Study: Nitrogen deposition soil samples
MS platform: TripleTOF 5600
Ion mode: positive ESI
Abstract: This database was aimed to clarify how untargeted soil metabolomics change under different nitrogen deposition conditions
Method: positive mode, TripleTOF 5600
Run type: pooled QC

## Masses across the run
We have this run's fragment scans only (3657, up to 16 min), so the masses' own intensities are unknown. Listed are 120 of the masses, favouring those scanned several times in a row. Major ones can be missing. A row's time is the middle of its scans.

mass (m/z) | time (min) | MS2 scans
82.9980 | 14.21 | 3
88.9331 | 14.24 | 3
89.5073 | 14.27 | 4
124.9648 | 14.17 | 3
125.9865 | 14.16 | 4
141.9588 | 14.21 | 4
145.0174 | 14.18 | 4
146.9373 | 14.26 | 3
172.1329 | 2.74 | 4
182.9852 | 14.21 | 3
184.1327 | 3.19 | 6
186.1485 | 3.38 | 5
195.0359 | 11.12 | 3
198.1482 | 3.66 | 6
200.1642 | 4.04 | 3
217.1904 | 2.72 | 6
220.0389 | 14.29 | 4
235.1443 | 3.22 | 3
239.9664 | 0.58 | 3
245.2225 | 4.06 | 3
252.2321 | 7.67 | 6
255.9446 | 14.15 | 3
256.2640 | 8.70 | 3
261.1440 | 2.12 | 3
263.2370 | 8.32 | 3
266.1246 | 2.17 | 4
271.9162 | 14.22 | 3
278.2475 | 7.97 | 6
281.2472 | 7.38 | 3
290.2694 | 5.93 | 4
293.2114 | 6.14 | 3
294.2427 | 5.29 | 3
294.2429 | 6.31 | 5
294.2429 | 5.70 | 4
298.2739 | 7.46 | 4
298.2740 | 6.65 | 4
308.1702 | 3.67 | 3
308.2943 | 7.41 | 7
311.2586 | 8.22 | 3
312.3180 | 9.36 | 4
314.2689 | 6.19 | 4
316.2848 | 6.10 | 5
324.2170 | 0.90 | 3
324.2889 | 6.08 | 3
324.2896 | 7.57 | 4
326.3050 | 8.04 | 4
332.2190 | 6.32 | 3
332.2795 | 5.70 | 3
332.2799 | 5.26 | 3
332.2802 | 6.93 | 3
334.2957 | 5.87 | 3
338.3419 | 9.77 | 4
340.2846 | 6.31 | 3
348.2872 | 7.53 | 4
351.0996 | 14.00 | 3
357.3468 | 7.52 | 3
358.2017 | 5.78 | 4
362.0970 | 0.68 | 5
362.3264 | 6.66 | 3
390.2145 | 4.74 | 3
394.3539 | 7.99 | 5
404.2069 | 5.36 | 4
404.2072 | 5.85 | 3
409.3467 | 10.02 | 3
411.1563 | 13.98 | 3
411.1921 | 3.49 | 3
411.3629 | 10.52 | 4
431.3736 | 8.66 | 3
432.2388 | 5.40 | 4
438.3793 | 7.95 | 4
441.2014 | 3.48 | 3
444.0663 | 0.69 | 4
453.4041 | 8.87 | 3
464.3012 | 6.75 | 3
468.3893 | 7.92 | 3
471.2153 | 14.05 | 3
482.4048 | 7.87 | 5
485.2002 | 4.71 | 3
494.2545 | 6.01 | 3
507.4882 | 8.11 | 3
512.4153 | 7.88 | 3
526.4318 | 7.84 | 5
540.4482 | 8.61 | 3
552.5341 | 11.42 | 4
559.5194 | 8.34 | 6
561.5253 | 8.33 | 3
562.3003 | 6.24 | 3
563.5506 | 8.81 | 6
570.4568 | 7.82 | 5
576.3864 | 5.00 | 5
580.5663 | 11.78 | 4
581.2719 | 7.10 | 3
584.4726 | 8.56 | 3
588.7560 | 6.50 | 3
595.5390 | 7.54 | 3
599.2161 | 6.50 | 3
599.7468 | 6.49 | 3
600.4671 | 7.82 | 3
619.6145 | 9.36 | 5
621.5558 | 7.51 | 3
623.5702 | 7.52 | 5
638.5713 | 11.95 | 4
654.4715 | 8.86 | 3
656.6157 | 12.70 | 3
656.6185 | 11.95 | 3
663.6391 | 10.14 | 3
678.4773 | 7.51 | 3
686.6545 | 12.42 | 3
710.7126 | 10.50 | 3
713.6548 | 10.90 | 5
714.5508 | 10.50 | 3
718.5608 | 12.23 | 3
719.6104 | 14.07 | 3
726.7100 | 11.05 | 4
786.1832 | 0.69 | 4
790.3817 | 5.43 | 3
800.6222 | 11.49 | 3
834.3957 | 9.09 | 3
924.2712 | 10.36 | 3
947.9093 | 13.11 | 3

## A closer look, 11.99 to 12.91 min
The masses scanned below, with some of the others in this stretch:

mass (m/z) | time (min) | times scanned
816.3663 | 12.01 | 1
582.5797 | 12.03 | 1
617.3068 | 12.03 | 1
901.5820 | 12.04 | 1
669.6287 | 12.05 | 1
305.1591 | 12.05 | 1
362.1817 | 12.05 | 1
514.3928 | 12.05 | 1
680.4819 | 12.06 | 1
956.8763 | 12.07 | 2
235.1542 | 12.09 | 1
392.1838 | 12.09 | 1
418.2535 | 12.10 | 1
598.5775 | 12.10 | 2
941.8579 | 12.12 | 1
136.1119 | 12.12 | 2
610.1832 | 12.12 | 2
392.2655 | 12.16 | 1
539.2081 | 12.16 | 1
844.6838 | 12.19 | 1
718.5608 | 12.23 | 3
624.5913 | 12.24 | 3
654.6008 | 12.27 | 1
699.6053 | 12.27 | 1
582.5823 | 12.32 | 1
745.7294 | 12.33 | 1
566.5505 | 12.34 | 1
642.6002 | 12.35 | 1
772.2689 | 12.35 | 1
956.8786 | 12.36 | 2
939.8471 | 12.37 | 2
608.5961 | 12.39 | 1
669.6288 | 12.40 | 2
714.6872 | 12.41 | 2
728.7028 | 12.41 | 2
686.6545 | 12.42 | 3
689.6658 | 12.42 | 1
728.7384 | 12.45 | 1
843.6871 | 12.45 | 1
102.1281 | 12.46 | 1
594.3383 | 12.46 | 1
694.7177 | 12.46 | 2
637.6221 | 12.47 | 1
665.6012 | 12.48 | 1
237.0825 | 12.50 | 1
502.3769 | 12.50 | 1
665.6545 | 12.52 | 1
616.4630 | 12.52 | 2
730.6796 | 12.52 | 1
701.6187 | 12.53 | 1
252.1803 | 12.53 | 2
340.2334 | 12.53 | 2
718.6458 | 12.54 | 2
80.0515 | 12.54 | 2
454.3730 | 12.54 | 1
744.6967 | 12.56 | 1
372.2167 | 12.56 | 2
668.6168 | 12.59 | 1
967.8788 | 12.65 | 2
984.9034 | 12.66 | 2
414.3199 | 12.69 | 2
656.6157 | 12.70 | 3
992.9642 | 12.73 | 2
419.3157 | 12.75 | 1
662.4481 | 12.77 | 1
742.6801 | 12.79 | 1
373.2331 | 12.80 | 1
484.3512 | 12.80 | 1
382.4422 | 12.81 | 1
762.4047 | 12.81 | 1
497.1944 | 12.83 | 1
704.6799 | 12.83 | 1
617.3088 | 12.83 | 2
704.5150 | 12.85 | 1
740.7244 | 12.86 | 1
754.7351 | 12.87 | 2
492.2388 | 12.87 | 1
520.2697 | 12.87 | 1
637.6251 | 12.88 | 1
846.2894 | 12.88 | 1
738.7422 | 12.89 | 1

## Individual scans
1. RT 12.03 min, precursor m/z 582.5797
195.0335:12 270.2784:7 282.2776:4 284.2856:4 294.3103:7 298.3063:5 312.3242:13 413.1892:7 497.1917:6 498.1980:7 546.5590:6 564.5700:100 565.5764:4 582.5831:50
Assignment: Likely formula C37H75NO3 ([M+H]+, ion C37H76NO3+). A better scan would help confirm this. Confidence 0.86.
Peak assignments:
  582.5831 C37H76NO3+ precursor
  564.5700 C37H74NO2+
  546.5590 C37H72NO+
  312.3242 C20H42NO+
  282.2776 C18H36NO+
  270.2784 C17H36NO+

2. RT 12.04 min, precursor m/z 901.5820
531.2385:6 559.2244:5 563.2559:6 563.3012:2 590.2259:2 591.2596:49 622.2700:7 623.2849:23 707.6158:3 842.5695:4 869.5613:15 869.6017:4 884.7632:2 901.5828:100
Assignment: Ion formula probably C56H77N4O6+. Confidence 0.68.
Peak assignments:
  901.5828 C56H77N4O6+ precursor
  869.5613 C55H73N4O5+
  623.2849 C36H39N4O6+
  591.2596 C35H35N4O5+
  590.2259 C35H32N3O6+
  563.2559 C35H35N2O5+
  559.2244 C35H31N2O5+
  531.2385 C33H31N4O3+

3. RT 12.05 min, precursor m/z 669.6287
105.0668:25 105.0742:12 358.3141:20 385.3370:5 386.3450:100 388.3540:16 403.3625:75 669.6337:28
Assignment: Ion formula probably C42H82N2NaO2+. Another ion of the same compound would help confirm this.

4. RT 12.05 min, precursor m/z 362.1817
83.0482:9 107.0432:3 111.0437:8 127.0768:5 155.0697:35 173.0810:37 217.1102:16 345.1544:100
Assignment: Tentatively 1,4,11,14-tetraoxacycloicosane-5,10,15,20-tetrone, O=C1CCCCC(=O)OCCOC(=O)CCCCC(=O)OCCO1 (C16H24O8, [M+NH4]+). Confidence 0.54. Class: Carboxylic acids and derivatives.
Peak assignments:
  345.1544 C16H25O8+
  217.1102 C13H15NO2+•
  173.0810 C8H13O4+
  155.0697 C8H11O3+
  111.0437 C6H7O2+
  83.0482 C5H7O+
Possible structures for C16H24O8 [M+NH4]+ (probability):
  54% 1,4,11,14-tetraoxacycloicosane-5,10,15,20-tetrone, O=C1CCCCC(=O)OCCOC(=O)CCCCC(=O)OCCO1
  3% 1,6,11,16-tetraoxacycloicosane-2,5,12,15-tetrone, O=C1CCC(=O)OCCCCOC(=O)CCC(=O)OCCCCO1
  43% none of these

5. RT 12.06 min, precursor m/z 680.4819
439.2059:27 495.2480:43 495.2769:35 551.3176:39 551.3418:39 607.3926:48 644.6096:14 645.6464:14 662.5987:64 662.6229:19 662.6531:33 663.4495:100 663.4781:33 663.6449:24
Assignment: Ion formula probably C42H67NO4P+.

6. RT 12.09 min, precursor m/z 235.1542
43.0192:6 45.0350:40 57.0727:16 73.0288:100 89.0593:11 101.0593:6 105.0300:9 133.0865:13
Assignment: Likely formula C11H22O5 ([M+H]+, ion C11H23O5+). Confidence 0.97.
Peak assignments:
  133.0865 C6H13O3+
  101.0593 C5H9O2+
  89.0593 C4H9O2+
  73.0288 C3H5O2+
Possible structures for C11H22O5 [M+H]+ (probability):
  20% 2-[2-(2-butoxyethoxy)ethoxy]ethyl formate, CCCCOCCOCCOCCOC=O
  80% none of these

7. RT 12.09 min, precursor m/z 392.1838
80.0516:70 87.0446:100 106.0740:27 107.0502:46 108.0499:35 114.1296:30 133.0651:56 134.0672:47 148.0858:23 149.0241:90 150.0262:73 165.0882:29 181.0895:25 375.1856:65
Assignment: Low-mass fragments fit 107.0502 C7H7O+, 87.0446 C4H7O2+.

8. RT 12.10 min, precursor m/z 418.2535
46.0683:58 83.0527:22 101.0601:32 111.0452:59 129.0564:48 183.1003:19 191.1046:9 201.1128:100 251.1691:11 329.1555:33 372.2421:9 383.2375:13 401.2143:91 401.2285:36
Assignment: Neutral losses: NH3 to 401.2285. Low-mass fragments fit 111.0452 C6H7O2+.

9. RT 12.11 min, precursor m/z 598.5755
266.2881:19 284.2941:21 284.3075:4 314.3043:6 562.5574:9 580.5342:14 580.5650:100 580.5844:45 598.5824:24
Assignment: Likely formula C37H75NO4 ([M+H]+, ion C37H76NO4+). Confidence 0.94.
Peak assignments:
  598.5824 C37H76NO4+ precursor
  580.5650 C37H74NO3+
  562.5574 C37H72NO2+
  314.3043 C19H40NO2+
  284.2941 C18H38NO+

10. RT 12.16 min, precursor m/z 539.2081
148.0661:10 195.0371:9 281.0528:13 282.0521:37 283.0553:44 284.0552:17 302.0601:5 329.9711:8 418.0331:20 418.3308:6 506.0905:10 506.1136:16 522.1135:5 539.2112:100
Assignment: Ion formula probably C24H36NaO12+. Another ion of the same compound would help confirm this.

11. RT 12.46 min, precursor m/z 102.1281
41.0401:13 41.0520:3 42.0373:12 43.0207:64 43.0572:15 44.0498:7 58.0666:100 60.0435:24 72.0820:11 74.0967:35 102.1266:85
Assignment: Likely formula C6H15N ([M+H]+, ion C6H16N+).

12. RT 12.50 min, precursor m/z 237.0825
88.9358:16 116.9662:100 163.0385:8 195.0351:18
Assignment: Reads as inorganic or metal-containing ion. Confidence 0.93.

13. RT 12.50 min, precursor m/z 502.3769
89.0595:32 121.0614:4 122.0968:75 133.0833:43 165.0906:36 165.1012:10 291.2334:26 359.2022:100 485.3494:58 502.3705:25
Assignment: Ion formula probably C27H52NO7+. Confidence 0.85.
Peak assignments:
  502.3705 C27H52NO7+ precursor
  485.3494 C27H49O7+
  165.0906 C10H13O2+

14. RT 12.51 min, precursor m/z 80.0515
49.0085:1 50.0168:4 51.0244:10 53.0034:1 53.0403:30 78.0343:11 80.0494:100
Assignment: Composition C5H6N+; not identified further.

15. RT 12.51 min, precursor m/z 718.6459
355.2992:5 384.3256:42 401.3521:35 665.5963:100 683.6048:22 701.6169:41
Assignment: Likely formula C44H80N2O4 ([M+NH4]+, ion C44H84N3O4+). Confidence 0.72.
Peak assignments:
  701.6169 C44H81N2O4+
  683.6048 C44H79N2O3+
  665.5963 C44H77N2O2+
  401.3521 C26H45N2O+
  384.3256 C26H42NO+
  355.2992 C25H39O+

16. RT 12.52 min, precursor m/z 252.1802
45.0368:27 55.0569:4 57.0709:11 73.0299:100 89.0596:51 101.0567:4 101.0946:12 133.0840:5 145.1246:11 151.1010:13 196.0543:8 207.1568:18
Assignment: Composition C11H26NO5+; not identified further. Another ion of the same compound would help confirm this. Much of the strong signal is not assigned to this ion.

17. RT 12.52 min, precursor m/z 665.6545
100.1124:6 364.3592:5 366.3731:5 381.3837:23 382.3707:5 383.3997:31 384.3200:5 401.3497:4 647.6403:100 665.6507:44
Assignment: Likely formula C42H84N2O3 ([M+H]+, ion C42H85N2O3+).

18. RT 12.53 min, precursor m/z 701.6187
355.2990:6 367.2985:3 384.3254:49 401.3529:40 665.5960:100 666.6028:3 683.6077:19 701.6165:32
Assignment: [M+H]+ of C44H80N2O4; a weak lead is CCCCCCC(O)CCCCCCCCCCC(=O)NCc1cccc(CNC(=O)CCCCCCCCCCC(O)CCCCCC)c1 or something close to it. Confidence 0.55.
Peak assignments:
  701.6165 C44H81N2O4+ precursor
  683.6077 C44H79N2O3+
  665.5960 C44H77N2O2+
  401.3529 C26H45N2O+
  384.3254 C26H42NO+
  355.2990 C25H39O+

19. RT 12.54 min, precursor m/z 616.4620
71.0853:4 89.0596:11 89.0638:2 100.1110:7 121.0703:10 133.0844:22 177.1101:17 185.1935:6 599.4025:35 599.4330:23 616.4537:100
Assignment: Neutral losses: NH3 to 599.4330. Low-mass fragments fit 100.1110 C6H14N+, 89.0596 C4H9O2+, 71.0853 C5H11+. Often a marker: 89.0596 (polyethylene glycol unit); isomers are possible.

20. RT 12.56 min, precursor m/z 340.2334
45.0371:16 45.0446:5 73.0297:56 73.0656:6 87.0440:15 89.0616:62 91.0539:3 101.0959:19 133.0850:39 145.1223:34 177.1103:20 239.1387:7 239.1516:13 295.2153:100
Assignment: Ion formula probably C15H34NO7+. This spectrum alone may not be enough to confirm it. Much of the strong signal is not assigned to this ion.

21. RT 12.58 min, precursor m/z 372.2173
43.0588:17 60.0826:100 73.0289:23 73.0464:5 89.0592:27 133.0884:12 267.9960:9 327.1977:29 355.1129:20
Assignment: Composition C22H30NO4+; not identified further. Another ion of the same compound would help confirm this. Much of the strong signal is not assigned to this ion.

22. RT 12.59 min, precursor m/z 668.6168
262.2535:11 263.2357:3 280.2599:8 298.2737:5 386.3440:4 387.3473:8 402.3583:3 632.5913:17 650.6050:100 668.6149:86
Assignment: Composition C41H82NO5+; not identified further. Confidence 1.00. Class: Sphingolipids.
Peak assignments:
  668.6149 C41H82NO5+ precursor
  650.6050 C41H80NO4+
  387.3473 C23H47O4+
  298.2737 C18H36NO2+
  262.2535 C18H32N+

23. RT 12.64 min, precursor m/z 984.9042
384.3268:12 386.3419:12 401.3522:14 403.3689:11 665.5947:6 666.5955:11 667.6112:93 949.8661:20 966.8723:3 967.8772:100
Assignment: Neutral losses: NH3 to 967.8772, H2O + NH3 to 949.8661.

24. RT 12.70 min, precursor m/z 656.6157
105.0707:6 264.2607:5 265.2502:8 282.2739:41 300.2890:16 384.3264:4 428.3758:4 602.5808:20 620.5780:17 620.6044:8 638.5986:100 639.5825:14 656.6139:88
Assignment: Ion formula probably C40H82NO5+. A better scan would help confirm this.

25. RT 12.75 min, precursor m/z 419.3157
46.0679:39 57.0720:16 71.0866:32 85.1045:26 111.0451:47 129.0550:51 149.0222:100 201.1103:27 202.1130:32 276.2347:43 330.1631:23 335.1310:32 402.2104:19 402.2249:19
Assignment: Composition C26H43O4+; not identified further.

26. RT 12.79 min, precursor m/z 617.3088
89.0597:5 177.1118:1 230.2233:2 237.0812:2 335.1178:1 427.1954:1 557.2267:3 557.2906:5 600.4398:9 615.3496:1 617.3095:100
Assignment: Neutral losses: C2H4O2 to 557.2906. Low-mass fragments fit 89.0597 C4H9O2+. Often a marker: 89.0597 (polyethylene glycol unit); isomers are possible.

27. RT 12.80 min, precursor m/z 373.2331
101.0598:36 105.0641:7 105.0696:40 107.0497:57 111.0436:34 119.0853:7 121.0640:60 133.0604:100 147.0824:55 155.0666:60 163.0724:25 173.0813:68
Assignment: Tentative formulas, best first: C18H33N2O6+, score 0.68. If right, neutral C18H32N2O6, [M+H]+. Under C18H33N2O6+: assigned product ions: 173.0813 C8H13O4+, 163.0724 C5H11N2O4+, 155.0666 C3H11N2O5+, 133.0604 C4H9N2O3+, 121.0640 C8H9O+, 119.0853 C9H11+, 111.0436 C6H7O2+, 107.0497 C7H7O+, 105.0696 C8H9+, 101.0598 C5H9O2+.

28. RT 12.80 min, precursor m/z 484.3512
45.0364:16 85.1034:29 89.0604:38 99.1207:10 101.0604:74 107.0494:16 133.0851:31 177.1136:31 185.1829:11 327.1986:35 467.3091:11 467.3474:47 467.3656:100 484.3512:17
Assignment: Low-mass fragments fit 101.0604 C5H9O2+, 89.0604 C4H9O2+. Often a marker: 89.0604 (polyethylene glycol unit); isomers are possible.

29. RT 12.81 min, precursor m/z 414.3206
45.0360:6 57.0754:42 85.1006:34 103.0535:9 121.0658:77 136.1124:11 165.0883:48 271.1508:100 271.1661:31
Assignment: Ion formula probably C23H44NO5+.

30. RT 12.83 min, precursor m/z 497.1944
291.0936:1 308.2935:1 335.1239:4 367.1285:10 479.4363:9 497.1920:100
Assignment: [M+Na]+ of C29H30O6; a weak lead is c1ccc(OCC2CO2)c(Cc2ccc(OCC3CO3)c(Cc3ccc(OCC4CO4)cc3)c2)c1 or something close to it. Another ion of the same compound would help confirm this. Confidence 0.50.
Peak assignments:
  497.1920 C29H30NaO6+ precursor
  367.1285 C23H20NaO3+
  335.1239 C19H20NaO4+

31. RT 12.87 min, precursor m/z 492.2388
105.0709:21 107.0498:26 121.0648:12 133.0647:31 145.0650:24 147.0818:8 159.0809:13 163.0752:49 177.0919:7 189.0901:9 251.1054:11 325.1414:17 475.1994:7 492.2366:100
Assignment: Likely formula C29H30O6 ([M+NH4]+, ion C29H34NO6+). Confidence 0.94.
Peak assignments:
  492.2366 C29H34NO6+ precursor
  325.1414 C20H21O4+
  251.1054 C17H15O2+
  189.0901 C12H13O2+
  177.0919 C11H13O2+
  163.0752 C10H11O2+
  159.0809 C11H11O+
  145.0650 C10H9O+
  133.0647 C9H9O+
  121.0648 C8H9O+
  107.0498 C7H7O+
  105.0709 C8H9+
Possible structures for C29H30O6 [M+NH4]+ (probability):
  9% c1ccc(OCC2CO2)c(Cc2cccc(Cc3ccccc3OCC3CO3)c2OCC2CO2)c1
  6% CC(c1ccc(OCC2CO2)cc1)(c1ccc(OCC2CO2)cc1)c1ccc(OCC2CO2)cc1
  4% c1cc(OCC2CO2)ccc1Cc1ccc(Cc2ccc(OCC3CO3)cc2)c(OCC2CO2)c1
  81% none of these

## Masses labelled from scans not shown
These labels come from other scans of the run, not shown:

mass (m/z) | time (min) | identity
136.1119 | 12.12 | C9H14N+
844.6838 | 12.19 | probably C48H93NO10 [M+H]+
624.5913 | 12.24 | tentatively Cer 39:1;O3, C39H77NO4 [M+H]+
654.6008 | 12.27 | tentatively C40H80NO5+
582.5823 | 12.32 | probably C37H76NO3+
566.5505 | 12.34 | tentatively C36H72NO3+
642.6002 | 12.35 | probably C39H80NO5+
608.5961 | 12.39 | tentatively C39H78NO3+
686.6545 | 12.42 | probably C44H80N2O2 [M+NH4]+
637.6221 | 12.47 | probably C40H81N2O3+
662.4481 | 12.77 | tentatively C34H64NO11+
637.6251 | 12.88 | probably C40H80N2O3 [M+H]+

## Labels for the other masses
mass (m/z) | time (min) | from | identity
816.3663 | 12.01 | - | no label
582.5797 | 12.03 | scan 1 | probably C37H75NO3 [M+H]+
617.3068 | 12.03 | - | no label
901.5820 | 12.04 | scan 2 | tentatively C56H77N4O6+
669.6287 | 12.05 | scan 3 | tentatively C42H82N2NaO2+
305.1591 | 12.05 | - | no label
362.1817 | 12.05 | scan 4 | tentatively 1,4,11,14-tetraoxacycloicosane-5,10,15,20-tetrone, C16H24O8 [M+NH4]+, usually a lab contaminant
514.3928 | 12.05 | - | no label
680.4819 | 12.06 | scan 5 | tentatively C42H67NO4P+
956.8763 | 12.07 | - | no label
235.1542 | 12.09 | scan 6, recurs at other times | probably C11H22O5 [M+H]+ (perhaps background, or a peak's tail)
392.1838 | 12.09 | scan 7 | no label
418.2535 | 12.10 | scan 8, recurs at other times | no label (perhaps background, or a peak's tail)
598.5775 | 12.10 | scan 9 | probably C37H75NO4 [M+H]+
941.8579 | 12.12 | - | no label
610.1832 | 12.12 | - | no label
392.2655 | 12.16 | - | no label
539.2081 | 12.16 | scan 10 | tentatively C24H36NaO12+
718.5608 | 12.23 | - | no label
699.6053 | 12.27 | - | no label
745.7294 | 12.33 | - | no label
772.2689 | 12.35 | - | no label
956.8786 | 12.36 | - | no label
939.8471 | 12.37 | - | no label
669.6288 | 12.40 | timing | probably [M+H]+ of the molecule that gives 686.6545 (C44H80N2O2)
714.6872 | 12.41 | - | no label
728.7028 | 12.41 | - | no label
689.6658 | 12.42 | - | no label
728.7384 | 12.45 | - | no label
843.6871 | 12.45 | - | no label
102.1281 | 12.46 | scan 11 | probably C6H15N [M+H]+
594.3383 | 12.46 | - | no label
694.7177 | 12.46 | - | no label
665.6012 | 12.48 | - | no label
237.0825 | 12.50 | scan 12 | probably an inorganic or metal-containing ion
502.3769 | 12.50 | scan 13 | tentatively C27H52NO7+
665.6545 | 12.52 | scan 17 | probably C42H84N2O3 [M+H]+
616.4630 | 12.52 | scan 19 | no label
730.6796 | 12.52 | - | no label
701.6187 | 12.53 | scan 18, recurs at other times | tentatively CCCCCCC(O)CCCCCCCCCCC(=O)NCc1cccc(CNC(=O)CCCCCCCCCCC(O)CCCCCC)c1 or an isomer, C44H80N2O4 [M+H]+, usually a lab contaminant (perhaps background, or a peak's tail)
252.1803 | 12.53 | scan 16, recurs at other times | probably C11H26NO5+ (the spectrum may be mixed) (perhaps background, or a peak's tail)
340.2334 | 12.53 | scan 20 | tentatively C15H34NO7+ (the spectrum may be mixed)
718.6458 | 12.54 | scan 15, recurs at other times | probably C44H80N2O4 [M+NH4]+ (perhaps background, or a peak's tail)
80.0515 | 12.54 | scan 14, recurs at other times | probably C5H6N+ (perhaps background, or a peak's tail)
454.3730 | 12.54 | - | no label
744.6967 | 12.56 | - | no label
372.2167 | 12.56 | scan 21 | probably C22H30NO4+ (the spectrum may be mixed)
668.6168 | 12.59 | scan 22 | C41H82NO5+
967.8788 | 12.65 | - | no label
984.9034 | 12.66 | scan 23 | no label
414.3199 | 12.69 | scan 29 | tentatively C23H44NO5+
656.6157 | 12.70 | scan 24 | tentatively C40H82NO5+
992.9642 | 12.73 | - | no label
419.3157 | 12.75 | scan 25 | probably C26H43O4+
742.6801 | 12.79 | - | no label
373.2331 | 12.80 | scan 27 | no label
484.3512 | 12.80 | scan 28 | no label
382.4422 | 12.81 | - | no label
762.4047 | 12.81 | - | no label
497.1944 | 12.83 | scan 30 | tentatively c1ccc(OCC2CO2)c(Cc2ccc(OCC3CO3)c(Cc3ccc(OCC4CO4)cc3)c2)c1 or an isomer, C29H30O6 [M+Na]+
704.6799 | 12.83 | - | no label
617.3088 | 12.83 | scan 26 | no label
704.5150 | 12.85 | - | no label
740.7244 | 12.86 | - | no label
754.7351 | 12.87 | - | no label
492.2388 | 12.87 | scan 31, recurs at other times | probably C29H30O6 [M+NH4]+ (perhaps background, or a peak's tail)
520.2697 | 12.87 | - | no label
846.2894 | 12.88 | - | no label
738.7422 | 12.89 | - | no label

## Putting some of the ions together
- At 12.42 min, 2 masses probably come from one molecule, C44H80N2O2: 686.6545 [M+NH4]+ and 669.6288 [M+H]+.